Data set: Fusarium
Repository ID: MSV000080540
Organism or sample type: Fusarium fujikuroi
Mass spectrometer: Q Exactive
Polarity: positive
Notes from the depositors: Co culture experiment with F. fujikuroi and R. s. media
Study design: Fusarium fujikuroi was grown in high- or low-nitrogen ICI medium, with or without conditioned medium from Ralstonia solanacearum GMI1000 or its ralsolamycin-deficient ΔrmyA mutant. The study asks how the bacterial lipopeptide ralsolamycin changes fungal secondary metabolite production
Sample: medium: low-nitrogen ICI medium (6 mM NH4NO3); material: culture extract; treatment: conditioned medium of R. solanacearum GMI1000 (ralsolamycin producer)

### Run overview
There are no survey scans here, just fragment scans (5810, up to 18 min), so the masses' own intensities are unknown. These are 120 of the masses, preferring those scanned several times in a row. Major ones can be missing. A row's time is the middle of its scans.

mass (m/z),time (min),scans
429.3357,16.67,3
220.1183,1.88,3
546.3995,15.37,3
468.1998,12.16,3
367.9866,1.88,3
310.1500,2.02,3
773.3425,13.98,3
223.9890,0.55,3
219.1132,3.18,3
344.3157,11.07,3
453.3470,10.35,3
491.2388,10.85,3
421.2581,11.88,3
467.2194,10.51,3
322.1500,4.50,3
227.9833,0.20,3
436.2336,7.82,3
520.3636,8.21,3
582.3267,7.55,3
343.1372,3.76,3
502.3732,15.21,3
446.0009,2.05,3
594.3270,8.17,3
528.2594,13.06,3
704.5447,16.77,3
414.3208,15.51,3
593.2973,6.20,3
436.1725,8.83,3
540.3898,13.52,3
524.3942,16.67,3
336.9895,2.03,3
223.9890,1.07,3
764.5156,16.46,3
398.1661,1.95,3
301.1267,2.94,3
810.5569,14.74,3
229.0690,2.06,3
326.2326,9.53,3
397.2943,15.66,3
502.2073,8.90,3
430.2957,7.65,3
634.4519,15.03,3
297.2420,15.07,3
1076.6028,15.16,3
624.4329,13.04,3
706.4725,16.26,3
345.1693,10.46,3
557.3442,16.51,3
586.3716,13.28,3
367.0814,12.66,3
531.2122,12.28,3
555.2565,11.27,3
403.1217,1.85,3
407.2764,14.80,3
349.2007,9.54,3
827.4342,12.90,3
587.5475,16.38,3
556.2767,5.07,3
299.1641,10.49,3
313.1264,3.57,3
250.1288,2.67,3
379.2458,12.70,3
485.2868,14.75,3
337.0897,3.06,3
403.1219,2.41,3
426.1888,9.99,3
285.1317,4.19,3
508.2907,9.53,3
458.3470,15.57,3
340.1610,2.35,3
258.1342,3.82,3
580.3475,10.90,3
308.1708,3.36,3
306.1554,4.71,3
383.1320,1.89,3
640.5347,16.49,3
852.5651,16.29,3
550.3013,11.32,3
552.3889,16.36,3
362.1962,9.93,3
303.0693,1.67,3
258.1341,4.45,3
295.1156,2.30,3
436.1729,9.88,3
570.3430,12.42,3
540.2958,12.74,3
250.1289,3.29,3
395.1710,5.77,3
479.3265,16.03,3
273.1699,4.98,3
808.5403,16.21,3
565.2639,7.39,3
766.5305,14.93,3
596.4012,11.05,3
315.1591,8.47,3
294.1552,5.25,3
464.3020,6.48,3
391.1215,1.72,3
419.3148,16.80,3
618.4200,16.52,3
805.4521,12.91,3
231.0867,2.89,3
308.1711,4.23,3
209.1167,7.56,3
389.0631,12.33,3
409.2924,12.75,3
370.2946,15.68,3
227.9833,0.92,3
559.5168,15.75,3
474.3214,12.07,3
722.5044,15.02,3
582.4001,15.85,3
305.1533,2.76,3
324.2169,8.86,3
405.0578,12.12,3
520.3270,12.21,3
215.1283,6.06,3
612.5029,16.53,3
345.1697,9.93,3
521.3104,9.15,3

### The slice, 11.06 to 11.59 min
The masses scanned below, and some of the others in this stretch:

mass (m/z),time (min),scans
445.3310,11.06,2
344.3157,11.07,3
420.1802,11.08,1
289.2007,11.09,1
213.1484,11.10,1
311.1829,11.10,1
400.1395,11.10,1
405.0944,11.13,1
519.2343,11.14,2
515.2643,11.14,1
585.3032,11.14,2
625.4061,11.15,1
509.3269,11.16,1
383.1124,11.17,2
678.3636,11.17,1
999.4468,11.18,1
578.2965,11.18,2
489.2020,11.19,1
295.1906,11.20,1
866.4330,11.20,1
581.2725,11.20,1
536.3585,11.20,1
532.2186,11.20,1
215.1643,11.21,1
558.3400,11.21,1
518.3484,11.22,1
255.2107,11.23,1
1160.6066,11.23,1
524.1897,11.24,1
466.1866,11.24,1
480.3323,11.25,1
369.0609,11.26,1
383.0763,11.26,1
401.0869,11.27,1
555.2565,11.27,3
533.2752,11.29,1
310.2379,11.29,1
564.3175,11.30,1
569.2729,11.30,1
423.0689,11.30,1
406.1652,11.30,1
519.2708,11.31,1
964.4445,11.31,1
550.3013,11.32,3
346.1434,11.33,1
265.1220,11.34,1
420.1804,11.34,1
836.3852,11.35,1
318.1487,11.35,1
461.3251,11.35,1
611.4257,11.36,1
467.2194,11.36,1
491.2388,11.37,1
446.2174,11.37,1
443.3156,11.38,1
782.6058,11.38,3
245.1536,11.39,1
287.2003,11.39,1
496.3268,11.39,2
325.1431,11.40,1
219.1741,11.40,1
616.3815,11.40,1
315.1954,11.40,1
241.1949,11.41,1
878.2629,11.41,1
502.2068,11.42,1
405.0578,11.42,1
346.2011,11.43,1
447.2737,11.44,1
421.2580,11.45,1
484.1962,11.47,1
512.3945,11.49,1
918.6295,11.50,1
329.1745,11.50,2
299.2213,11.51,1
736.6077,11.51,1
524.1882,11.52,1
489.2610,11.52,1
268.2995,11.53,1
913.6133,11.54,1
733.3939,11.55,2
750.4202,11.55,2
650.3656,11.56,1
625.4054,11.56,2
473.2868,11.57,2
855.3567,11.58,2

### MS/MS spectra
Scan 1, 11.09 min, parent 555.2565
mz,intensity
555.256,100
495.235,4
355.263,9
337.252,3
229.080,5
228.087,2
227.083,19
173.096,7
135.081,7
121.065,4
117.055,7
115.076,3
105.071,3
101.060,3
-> Ion C29H40NaO9+, likely [M+Na]+ of C29H40O9; structure open. A better scan would help confirm this.
Annotated peaks:
555.256: C29H40NaO9+ precursor
495.235: C27H36NaO7+ loss of C2H4O2
173.096: C12H13O+
117.055: C5H9O3+
115.076: C6H11O2+
105.071: C8H9+
101.060: C5H9O2+

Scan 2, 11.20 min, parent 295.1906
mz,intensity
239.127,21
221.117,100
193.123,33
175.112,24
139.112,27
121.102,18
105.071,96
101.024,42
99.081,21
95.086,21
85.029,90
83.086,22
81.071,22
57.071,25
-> Ion C17H27O4+, likely [M+H]+ of C17H26O4; structure open.
Annotated peaks:
239.127: C13H19O4+ loss of C4H8
221.117: C13H17O3+ loss of C4H10O
193.123: C12H17O2+
175.112: C12H15O+
139.112: C9H15O+
121.102: C9H13+
105.071: C8H9+
101.024: C4H5O3+
99.081: C6H11O+
95.086: C7H11+
85.029: C4H5O2+
83.086: C6H11+
81.071: C6H9+
57.071: C4H9+

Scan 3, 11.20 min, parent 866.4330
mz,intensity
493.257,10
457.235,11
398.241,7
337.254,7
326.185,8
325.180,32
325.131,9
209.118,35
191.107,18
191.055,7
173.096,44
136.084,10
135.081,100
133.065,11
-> Unassigned.

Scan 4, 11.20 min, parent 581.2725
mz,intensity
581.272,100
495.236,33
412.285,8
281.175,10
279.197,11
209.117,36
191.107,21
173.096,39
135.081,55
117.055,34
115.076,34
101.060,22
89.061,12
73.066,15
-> Fragments with one fitting formula: 117.055 C5H9O3+, 115.076 C6H11O2+, 101.060 C5H9O2+, 89.061 C4H9O2+, 73.066 C4H9O+. Commonly read as 89.061 (polyethylene glycol unit), though other structures fit.

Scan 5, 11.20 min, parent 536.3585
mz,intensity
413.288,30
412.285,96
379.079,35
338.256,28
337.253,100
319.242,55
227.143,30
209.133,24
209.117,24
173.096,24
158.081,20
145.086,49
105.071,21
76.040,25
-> Ion C30H50NO7+, likely [M+H]+ of C30H49NO7; structure open. Likely class: Steroids and steroid derivatives.
Annotated peaks:
412.285: C23H40O6+•
227.143: C16H19O+
209.133: C16H17+
209.117: C12H17O3+
173.096: C12H13O+
158.081: C7H12NO3+
145.086: C7H13O3+
105.071: C8H9+
76.040: C2H6NO2+

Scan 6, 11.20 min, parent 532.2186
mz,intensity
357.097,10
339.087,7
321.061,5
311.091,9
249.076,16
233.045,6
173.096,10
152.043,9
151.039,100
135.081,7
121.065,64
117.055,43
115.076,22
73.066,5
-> Formula candidates: C27H34NO10+, score 0.46. Fragments with one fitting formula: 117.055 C5H9O3+, 115.076 C6H11O2+, 73.066 C4H9O+.

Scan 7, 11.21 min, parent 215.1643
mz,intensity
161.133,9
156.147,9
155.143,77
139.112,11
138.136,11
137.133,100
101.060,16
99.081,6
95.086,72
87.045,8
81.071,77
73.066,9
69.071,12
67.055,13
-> Ion C12H23O3+, likely [M+H]+ of C12H22O3; structure open.
Annotated peaks:
161.133: C12H17+ loss of 3 H2O
155.143: C10H19O+ loss of C2H4O2
139.112: C9H15O+ loss of C3H8O2
137.133: C10H17+ loss of C2H6O3
101.060: C5H9O2+
99.081: C6H11O+
95.086: C7H11+
87.045: C4H7O2+
81.071: C6H9+
73.066: C4H9O+
69.071: C5H9+
67.055: C5H7+

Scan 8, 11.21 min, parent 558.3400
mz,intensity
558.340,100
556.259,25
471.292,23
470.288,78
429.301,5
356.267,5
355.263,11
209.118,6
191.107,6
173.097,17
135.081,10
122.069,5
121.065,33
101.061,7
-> Elutes with scan 5, and the two masses fit one molecule, C30H49NO7, as [M+H]+ there and [M+Na]+ here. The ion is then C30H49NNaO7+.
Chance of each structure for C30H49NO7 [M+Na]+:
CCCC(=O)OC1CCC2(C)C(C1)CC(O)C1C2CC(O)C2(C)C(C(C)CCC(=O)NCC(=O)O)CCC12 (in silico), p=0.09
CCCC(=O)OC1CC2C(C(O)CC3CC(O)CCC32C)C2CCC(C(C)CCC(=O)NCC(=O)O)C12C (in silico), p=0.03
something else, p=0.88
Annotated peaks:
558.340: C30H49NNaO7+ precursor
470.288: C26H41NNaO5+ loss of C4H8O2
355.263: C22H36NaO2+
209.118: C12H17O3+
191.107: C12H15O2+
173.097: C12H13O+
101.061: C5H9O2+

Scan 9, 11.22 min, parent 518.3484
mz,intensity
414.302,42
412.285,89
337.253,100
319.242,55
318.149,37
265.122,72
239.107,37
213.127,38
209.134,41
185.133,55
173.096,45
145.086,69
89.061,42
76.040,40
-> Ion formula probably C30H48NO6+.
Annotated peaks:
414.302: C26H40NO3+
412.285: C26H38NO3+
337.253: C24H33O+
265.122: C18H17O2+
239.107: C16H15O2+
213.127: C15H17O+
209.134: C16H17+
185.133: C14H17+
173.096: C12H13O+
145.086: C7H13O3+
76.040: C2H6NO2+

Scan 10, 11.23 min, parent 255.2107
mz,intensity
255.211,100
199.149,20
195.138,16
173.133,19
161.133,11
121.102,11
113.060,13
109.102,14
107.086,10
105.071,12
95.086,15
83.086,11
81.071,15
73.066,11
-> Ion formula probably C19H27+.
Annotated peaks:
255.211: C19H27+ precursor
199.149: C15H19+ loss of C4H8
173.133: C13H17+ loss of C6H10
161.133: C12H17+ loss of C7H10
121.102: C9H13+
109.102: C8H13+
107.086: C8H11+
105.071: C8H9+
95.086: C7H11+
83.086: C6H11+
81.071: C6H9+

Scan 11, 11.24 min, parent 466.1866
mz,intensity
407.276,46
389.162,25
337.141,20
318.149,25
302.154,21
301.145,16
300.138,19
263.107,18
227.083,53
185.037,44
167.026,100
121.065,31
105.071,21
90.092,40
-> Ion formula probably C26H28NO7+. This ion alone may not settle the call.
Annotated peaks:
389.162: C21H25O7+ loss of C5H3N
318.149: C21H20NO2+
302.154: C21H20NO+
301.145: C18H21O4+
300.138: C21H18NO+
263.107: C18H15O2+
105.071: C8H9+
90.092: C4H12NO+

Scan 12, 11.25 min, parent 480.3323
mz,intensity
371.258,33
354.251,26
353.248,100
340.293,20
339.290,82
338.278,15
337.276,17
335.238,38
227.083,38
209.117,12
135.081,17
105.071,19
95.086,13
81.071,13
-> Ion formula probably C27H46NO6+. The call may need more than this one scan.
Annotated peaks:
371.258: C24H35O3+
353.248: C24H33O2+
339.290: C21H39O3+
337.276: C21H37O3+
335.238: C24H31O+
209.117: C12H17O3+
105.071: C8H9+
95.086: C7H11+
81.071: C6H9+

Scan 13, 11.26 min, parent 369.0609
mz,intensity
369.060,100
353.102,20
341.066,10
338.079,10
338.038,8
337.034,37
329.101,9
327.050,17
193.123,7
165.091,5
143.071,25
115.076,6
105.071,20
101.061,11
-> Fragments with one fitting formula: 115.076 C6H11O2+, 105.071 C8H9+, 101.061 C5H9O2+.

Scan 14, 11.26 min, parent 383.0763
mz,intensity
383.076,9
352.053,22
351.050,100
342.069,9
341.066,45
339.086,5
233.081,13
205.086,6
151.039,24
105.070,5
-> Ion formula C20H15O8+; adduct and structure open. This ion alone may not settle the call.
Annotated peaks:
383.076: C20H15O8+ precursor
351.050: C19H11O7+ loss of CH4O
341.066: C18H13O7+ loss of C2H2O
339.086: C19H15O6+ loss of CO2
151.039: C8H7O3+
105.070: C8H9+

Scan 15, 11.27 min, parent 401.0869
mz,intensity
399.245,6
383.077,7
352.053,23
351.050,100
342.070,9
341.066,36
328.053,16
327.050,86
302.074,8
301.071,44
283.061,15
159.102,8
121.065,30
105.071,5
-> Ion C20H17O9+, likely [M+H]+ of C20H16O9; structure open.
Annotated peaks:
383.077: C20H15O8+ loss of H2O
351.050: C19H11O7+
341.066: C18H13O7+ loss of C2H4O2
327.050: C17H11O7+ loss of C3H6O2
301.071: C16H13O6+
283.061: C16H11O5+
105.071: C8H9+

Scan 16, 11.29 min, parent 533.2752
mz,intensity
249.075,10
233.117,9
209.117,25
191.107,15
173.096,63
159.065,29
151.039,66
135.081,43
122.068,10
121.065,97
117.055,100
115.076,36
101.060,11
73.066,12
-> Appears at about the same time as scan 1, and the two masses fit one molecule, C29H40O9, as [M+Na]+ there and [M+H]+ here. The ion is then C29H41O9+.
Annotated peaks:
249.075: C13H13O5+
233.117: C14H17O3+
209.117: C12H17O3+
191.107: C12H15O2+
173.096: C12H13O+
159.065: C7H11O4+
151.039: C8H7O3+
117.055: C5H9O3+
115.076: C6H11O2+
101.060: C5H9O2+
73.066: C4H9O+

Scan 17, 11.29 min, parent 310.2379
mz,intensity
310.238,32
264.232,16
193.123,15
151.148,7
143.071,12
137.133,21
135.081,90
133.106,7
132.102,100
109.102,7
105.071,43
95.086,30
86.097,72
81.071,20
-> Ion C18H32NO3+, likely [M+H]+ of C18H31NO3; structure open. Likely class: Carboxylic acids and derivatives.
Annotated peaks:
310.238: C18H32NO3+ precursor
264.232: C17H30NO+ loss of CH2O2
193.123: C12H17O2+
151.148: C11H19+
143.071: C7H11O3+
137.133: C10H17+
132.102: C6H14NO2+
109.102: C8H13+
105.071: C8H9+
95.086: C7H11+
86.097: C5H12N+
81.071: C6H9+

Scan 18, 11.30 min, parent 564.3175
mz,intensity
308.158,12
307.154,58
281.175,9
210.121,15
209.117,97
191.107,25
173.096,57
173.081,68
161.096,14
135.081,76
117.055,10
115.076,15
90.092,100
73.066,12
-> Formula candidates: C30H46NO9+, score 0.66. Under C30H46NO9+: assigned ions: 307.154 C17H23O5+, 281.175 C16H25O4+, 209.117 C12H17O3+, 191.107 C12H15O2+, 173.096 C12H13O+, 173.081 C8H13O4+, 161.096 C11H13O+, 117.055 C5H9O3+, 115.076 C6H11O2+, 73.066 C4H9O+.

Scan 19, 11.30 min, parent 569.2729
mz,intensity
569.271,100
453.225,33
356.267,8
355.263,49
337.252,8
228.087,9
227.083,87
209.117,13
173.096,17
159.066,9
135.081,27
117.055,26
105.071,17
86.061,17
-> Fragments with one fitting formula: 117.055 C5H9O3+, 105.071 C8H9+, 86.061 C4H8NO+.

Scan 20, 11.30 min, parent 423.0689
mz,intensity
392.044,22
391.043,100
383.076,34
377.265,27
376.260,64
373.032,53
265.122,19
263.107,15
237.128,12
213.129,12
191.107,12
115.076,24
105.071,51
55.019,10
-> Comes out with scan 15, and together they fit one molecule, C20H16O9, as [M+H]+ there and [M+Na]+ here. So this ion is probably C20H16NaO9+.
Annotated peaks:
391.043: C19H12NaO8+ loss of CH4O
105.071: C8H9+
55.019: C3H3O+

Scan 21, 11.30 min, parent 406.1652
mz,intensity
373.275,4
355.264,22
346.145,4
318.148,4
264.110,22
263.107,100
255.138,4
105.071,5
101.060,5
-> Fragments with one fitting formula: 105.071 C8H9+, 101.060 C5H9O2+.

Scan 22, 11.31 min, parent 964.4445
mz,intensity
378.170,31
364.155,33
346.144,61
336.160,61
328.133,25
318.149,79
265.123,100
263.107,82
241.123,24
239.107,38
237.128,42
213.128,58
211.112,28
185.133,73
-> Ion C50H66N3O16+, likely [2M+NH4]+ of C25H31NO8; structure open. This ion alone may not settle the call.
Annotated peaks:
378.170: C23H24NO4+
364.155: C22H22NO4+
346.144: C22H20NO3+
336.160: C21H22NO3+
328.133: C22H18NO2+
318.149: C21H20NO2+
265.123: C18H17O2+
263.107: C18H15O2+
241.123: C16H17O2+
239.107: C16H15O2+
237.128: C17H17O+
213.128: C15H17O+
211.112: C15H15O+
185.133: C14H17+

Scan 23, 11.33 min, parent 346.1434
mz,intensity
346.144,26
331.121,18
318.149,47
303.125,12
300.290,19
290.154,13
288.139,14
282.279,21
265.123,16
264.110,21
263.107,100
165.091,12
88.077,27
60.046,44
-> Ion formula C22H20NO3+; adduct and structure open. This ion alone may not settle the call.
Annotated peaks:
346.144: C22H20NO3+ precursor
331.121: C21H17NO3+•
318.149: C21H20NO2+ loss of CO
303.125: C20H17NO2+•
290.154: C20H20NO+ loss of C2O2
288.139: C20H18NO+ loss of C2H2O2
265.123: C18H17O2+ loss of C4H3NO
263.107: C18H15O2+ loss of C4H5NO
165.091: C10H13O2+
88.077: C4H10NO+
60.046: C2H6NO+

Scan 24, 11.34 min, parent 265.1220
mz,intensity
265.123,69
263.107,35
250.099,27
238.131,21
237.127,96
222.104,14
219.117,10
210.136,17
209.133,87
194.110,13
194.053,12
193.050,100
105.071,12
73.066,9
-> Ion C18H17O2+, likely [M+H]+ of C18H16O2; structure open.
Annotated peaks:
265.123: C18H17O2+ precursor
250.099: C17H14O2+•
237.127: C17H17O+ loss of CO
222.104: C16H14O+•
219.117: C17H15+ loss of CH2O2
209.133: C16H17+ loss of C2O2
194.110: C15H14+•
105.071: C8H9+
73.066: C4H9O+

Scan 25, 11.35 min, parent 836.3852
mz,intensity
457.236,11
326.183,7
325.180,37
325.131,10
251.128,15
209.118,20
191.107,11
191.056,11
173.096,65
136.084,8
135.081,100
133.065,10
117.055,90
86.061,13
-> Ion C45H58NO14+, likely [M+NH4]+ of C45H54O14; structure open.
Annotated peaks:
325.180: C21H25O3+
325.131: C16H21O7+
251.128: C14H19O4+
209.118: C12H17O3+
191.107: C12H15O2+
191.056: C7H11O6+
173.096: C12H13O+
133.065: C9H9O+
117.055: C5H9O3+

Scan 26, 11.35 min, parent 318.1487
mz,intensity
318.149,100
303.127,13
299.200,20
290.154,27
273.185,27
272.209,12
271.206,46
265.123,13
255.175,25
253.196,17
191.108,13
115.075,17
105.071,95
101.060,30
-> Ion formula C21H20NO2+; adduct and structure open. This ion alone may not settle the call.
Annotated peaks:
318.149: C21H20NO2+ precursor
303.127: C20H17NO2+•
290.154: C20H20NO+ loss of CO
265.123: C18H17O2+ loss of C3H3N
191.108: C12H15O2+
115.075: C6H11O2+
105.071: C8H9+
101.060: C5H9O2+

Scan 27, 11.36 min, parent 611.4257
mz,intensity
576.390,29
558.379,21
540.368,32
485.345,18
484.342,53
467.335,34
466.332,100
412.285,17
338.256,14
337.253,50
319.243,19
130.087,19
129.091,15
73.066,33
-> Precursor loses H2O + NH3 to 576.390. Fragments with one fitting formula: 130.087 C6H12NO2+, 73.066 C4H9O+.

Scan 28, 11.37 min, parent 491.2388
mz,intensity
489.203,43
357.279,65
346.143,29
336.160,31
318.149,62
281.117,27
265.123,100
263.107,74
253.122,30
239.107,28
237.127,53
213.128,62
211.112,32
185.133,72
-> Appears at about the same time as scan 22, and the two masses fit one molecule, C25H31NO8, as [2M+NH4]+ there and [M+NH4]+ here. So this ion is probably C25H35N2O8+.
Chance of each structure for C25H31NO8 [M+NH4]+:
CC=C(C=C(C)C=C(C)C=CC=C(C)C(=O)C12OC1C(O)(CCOC(C)=O)NC2=O)C(=O)OC (in silico), p=0.12
something else, p=0.88
Annotated peaks:
346.143: C22H20NO3+
336.160: C18H24O6+•
281.117: C18H17O3+
265.123: C18H17O2+
263.107: C18H15O2+
253.122: C17H17O2+
239.107: C16H15O2+
237.127: C17H17O+
213.128: C15H17O+
211.112: C15H15O+
185.133: C14H17+

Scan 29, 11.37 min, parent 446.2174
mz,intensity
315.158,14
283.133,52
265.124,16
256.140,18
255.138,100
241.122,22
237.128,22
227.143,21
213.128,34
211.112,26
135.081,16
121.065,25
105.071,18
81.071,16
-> Ion formula C24H32NO7+; adduct and structure open.
Annotated peaks:
283.133: C18H19O3+
265.124: C18H17O2+
255.138: C17H19O2+
241.122: C16H17O2+
237.128: C17H17O+
227.143: C16H19O+
213.128: C15H17O+
211.112: C15H15O+
105.071: C8H9+
81.071: C6H9+

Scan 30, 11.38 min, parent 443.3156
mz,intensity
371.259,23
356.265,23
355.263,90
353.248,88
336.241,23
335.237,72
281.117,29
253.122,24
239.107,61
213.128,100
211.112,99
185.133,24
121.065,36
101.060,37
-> Ion formula probably C28H43O4+. Likely class: Steroids and steroid derivatives.
Chance of each structure for C28H46O6 [M+H-2H2O]+:
CC(CCC(=O)OCC=CCO)C1CCC2C3C(O)CC4CC(O)CCC4(C)C3CC(O)C12C, p=0.12
something else, p=0.88
Annotated peaks:
371.259: C24H35O3+ loss of C4H8O
355.263: C24H35O2+ loss of C4H8O2
353.248: C24H33O2+ loss of C4H10O2
239.107: C16H15O2+
213.128: C15H17O+
211.112: C15H15O+
185.133: C14H17+
101.060: C5H9O2+

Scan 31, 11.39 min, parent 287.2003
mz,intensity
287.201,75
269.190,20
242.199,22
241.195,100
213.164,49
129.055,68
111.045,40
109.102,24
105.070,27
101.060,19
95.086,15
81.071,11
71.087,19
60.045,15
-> Ion formula C19H27O2+; adduct and structure open.
Annotated peaks:
287.201: C19H27O2+ precursor
269.190: C19H25O+ loss of H2O
241.195: C18H25+ loss of CH2O2
213.164: C16H21+ loss of C3H6O2
111.045: C6H7O2+
109.102: C8H13+
105.070: C8H9+
101.060: C5H9O2+
95.086: C7H11+
81.071: C6H9+
71.087: C5H11+

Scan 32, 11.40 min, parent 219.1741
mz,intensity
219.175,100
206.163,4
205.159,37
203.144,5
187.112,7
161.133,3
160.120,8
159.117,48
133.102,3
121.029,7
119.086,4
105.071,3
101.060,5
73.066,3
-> Ion formula probably C15H23O+.
Annotated peaks:
219.175: C15H23O+ precursor
205.159: C14H21O+ loss of CH2
203.144: C14H19O+ loss of CH4
161.133: C12H17+ loss of C3H6O
159.117: C12H15+ loss of C3H8O
133.102: C10H13+ loss of C5H10O
119.086: C9H11+
105.071: C8H9+

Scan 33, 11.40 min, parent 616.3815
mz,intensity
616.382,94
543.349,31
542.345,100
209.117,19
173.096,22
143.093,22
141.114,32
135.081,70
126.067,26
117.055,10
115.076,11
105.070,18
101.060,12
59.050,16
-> Fragments with one fitting formula: 141.114 C6H13N4+, 117.055 C5H9O3+, 115.076 C6H11O2+, 105.070 C8H9+, 101.060 C5H9O2+.

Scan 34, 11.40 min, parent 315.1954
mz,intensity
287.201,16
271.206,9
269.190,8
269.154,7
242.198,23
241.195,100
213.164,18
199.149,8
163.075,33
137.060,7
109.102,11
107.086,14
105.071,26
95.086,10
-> Ion formula C20H27O3+; adduct and structure open.
Annotated peaks:
287.201: C19H27O2+ loss of CO
271.206: C19H27O+ loss of CO2
269.190: C19H25O+ loss of CH2O2
269.154: C18H21O2+ loss of C2H6O
241.195: C18H25+ loss of C2H2O3
213.164: C16H21+
199.149: C15H19+
163.075: C10H11O2+
137.060: C8H9O2+
109.102: C8H13+
107.086: C8H11+
105.071: C8H9+
95.086: C7H11+

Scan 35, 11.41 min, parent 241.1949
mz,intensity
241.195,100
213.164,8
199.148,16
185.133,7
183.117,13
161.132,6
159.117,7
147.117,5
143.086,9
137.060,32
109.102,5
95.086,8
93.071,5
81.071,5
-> Ion formula probably C18H25+.
Annotated peaks:
241.195: C18H25+ precursor
213.164: C16H21+ loss of C2H4
199.148: C15H19+ loss of C3H6
185.133: C14H17+ loss of C4H8
183.117: C14H15+ loss of C4H10
161.132: C12H17+ loss of C6H8
159.117: C12H15+ loss of C6H10
147.117: C11H15+ loss of C7H10
143.086: C11H11+ loss of C7H14
109.102: C8H13+
95.086: C7H11+
93.071: C7H9+
81.071: C6H9+

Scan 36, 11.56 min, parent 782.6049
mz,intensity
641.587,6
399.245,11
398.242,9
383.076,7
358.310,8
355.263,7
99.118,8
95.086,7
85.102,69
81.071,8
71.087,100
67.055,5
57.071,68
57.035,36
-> Ion formula probably C45H85NO7P+. Likely class: Glycerophospholipids.
Annotated peaks:
641.587: C43H77O3+
358.310: C24H40NO+
99.118: C7H15+
95.086: C7H11+
85.102: C6H13+
81.071: C6H9+
71.087: C5H11+
67.055: C5H7+
57.071: C4H9+
57.035: C3H5O+

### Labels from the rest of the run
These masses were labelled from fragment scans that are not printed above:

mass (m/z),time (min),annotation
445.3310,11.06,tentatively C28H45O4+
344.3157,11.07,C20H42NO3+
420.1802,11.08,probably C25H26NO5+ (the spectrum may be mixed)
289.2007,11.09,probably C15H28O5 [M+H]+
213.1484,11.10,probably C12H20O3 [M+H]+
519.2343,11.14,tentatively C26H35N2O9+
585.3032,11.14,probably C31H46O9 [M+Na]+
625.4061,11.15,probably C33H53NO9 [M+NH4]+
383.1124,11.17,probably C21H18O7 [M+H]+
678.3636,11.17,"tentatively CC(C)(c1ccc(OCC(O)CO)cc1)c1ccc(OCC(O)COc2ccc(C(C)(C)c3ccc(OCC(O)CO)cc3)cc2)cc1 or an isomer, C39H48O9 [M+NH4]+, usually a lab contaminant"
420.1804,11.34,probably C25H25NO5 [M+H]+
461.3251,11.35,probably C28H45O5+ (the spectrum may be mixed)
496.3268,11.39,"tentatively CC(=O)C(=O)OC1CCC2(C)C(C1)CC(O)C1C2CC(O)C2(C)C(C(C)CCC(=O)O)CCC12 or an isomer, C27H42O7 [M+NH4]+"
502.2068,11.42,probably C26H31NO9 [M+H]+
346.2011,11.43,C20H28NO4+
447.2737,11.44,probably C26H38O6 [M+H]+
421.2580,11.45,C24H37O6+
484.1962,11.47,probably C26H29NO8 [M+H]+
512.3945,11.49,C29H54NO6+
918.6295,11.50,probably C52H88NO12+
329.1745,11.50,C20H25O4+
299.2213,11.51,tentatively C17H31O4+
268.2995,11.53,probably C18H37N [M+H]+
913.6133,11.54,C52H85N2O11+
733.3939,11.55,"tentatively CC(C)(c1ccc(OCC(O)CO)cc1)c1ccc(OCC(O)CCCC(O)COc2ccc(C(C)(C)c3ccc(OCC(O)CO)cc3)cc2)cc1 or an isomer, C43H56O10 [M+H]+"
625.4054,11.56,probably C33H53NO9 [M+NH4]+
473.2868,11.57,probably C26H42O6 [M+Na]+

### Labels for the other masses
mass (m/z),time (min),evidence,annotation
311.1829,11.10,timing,probably [M+Na]+ of the molecule that gives 289.2007 (C15H28O5)
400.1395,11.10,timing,probably [M+NH4]+ of the molecule that gives 383.1124 (C21H18O7)
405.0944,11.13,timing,probably [M+Na]+ of the molecule that gives 383.1124 (C21H18O7)
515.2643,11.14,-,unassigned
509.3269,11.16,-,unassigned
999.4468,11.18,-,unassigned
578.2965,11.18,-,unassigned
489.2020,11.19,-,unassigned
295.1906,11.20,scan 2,probably C17H26O4 [M+H]+
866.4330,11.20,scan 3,unassigned
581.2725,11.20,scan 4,unassigned
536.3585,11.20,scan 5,probably C30H49NO7 [M+H]+
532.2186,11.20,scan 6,unassigned
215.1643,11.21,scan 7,probably C12H22O3 [M+H]+
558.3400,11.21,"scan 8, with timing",probably [M+Na]+ of the molecule that gives 536.3585 (C30H49NO7)
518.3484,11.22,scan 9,tentatively C30H48NO6+
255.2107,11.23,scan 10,tentatively C19H27+
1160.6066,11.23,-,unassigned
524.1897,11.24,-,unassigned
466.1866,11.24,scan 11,tentatively C26H28NO7+
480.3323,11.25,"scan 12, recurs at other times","tentatively C27H46NO6+ (perhaps background, or a peak's tail)"
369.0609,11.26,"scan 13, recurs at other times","unassigned (perhaps background, or a peak's tail)"
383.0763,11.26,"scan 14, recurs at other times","probably C20H15O8+ (perhaps background, or a peak's tail)"
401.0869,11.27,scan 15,probably C20H16O9 [M+H]+
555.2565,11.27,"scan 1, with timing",probably [M+Na]+ of the molecule that gives 533.2752 (C29H40O9)
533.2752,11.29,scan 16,probably C29H40O9 [M+H]+
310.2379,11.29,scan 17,probably C18H31NO3 [M+H]+
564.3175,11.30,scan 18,unassigned
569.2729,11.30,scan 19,unassigned
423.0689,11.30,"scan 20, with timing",probably [M+Na]+ of the molecule that gives 401.0869 (C20H16O9)
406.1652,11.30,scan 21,unassigned
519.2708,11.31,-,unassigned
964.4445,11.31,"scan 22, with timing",probably [2M+NH4]+ of the molecule that gives 491.2388 (C25H31NO8)
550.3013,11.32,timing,probably [M+NH4]+ of the molecule that gives 533.2752 (C29H40O9)
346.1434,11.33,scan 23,probably C22H20NO3+
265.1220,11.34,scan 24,probably C18H16O2 [M+H]+
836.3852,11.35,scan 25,probably C45H54O14 [M+NH4]+
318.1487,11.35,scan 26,probably C21H20NO2+
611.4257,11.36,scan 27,unassigned
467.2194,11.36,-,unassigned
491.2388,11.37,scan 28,probably C25H31NO8 [M+NH4]+
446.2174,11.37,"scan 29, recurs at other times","C24H32NO7+ (perhaps background, or a peak's tail)"
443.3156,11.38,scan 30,tentatively C28H43O4+
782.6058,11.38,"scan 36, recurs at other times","tentatively C45H85NO7P+ (perhaps background, or a peak's tail)"
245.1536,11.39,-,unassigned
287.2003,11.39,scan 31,C19H27O2+
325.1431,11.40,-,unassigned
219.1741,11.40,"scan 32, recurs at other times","tentatively C15H23O+ (perhaps background, or a peak's tail)"
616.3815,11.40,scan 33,unassigned
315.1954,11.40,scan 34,C20H27O3+
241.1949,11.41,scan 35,tentatively C18H25+
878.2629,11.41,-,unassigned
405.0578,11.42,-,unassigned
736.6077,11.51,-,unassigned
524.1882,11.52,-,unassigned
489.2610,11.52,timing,probably [M+K]+ of the molecule that gives 473.2868 (C26H42O6)
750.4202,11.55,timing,probably [M+NH4]+ of the molecule that gives 733.3939 (C43H56O10)
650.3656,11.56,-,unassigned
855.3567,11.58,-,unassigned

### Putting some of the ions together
- At 11.09 min, 2 masses probably come from one molecule, C15H28O5: 289.2007 [M+H]+ and 311.1829 [M+Na]+.
- At 11.17 min, 3 masses probably come from one molecule, C21H18O7: 383.1124 [M+H]+, 405.0944 [M+Na]+ and 400.1395 [M+NH4]+.
- At 11.20 min, 2 masses probably come from one molecule, C30H49NO7: 536.3585 [M+H]+ and 558.3400 [M+Na]+.
- At 11.27 min, 2 masses probably come from one molecule, C20H16O9: 401.0869 [M+H]+ and 423.0689 [M+Na]+.
- At 11.29 min, 3 masses probably come from one molecule, C29H40O9: 533.2752 [M+H]+, 555.2565 [M+Na]+ and 550.3013 [M+NH4]+.
- At 11.37 min, 2 masses probably come from one molecule, C25H31NO8: 491.2388 [M+NH4]+ and 964.4445 [2M+NH4]+.
- At 11.55 min, 2 masses probably come from one molecule, tentatively CC(C)(c1ccc(OCC(O)CO)cc1)c1ccc(OCC(O)CCCC(O)COc2ccc(C(C)(C)c3ccc(OCC(O)CO)cc3)cc2)cc1 or an isomer (C43H56O10): 733.3939 [M+H]+ and 750.4202 [M+NH4]+.
- At 11.57 min, 2 masses probably come from one molecule, C26H42O6: 473.2868 [M+Na]+ and 489.2610 [M+K]+.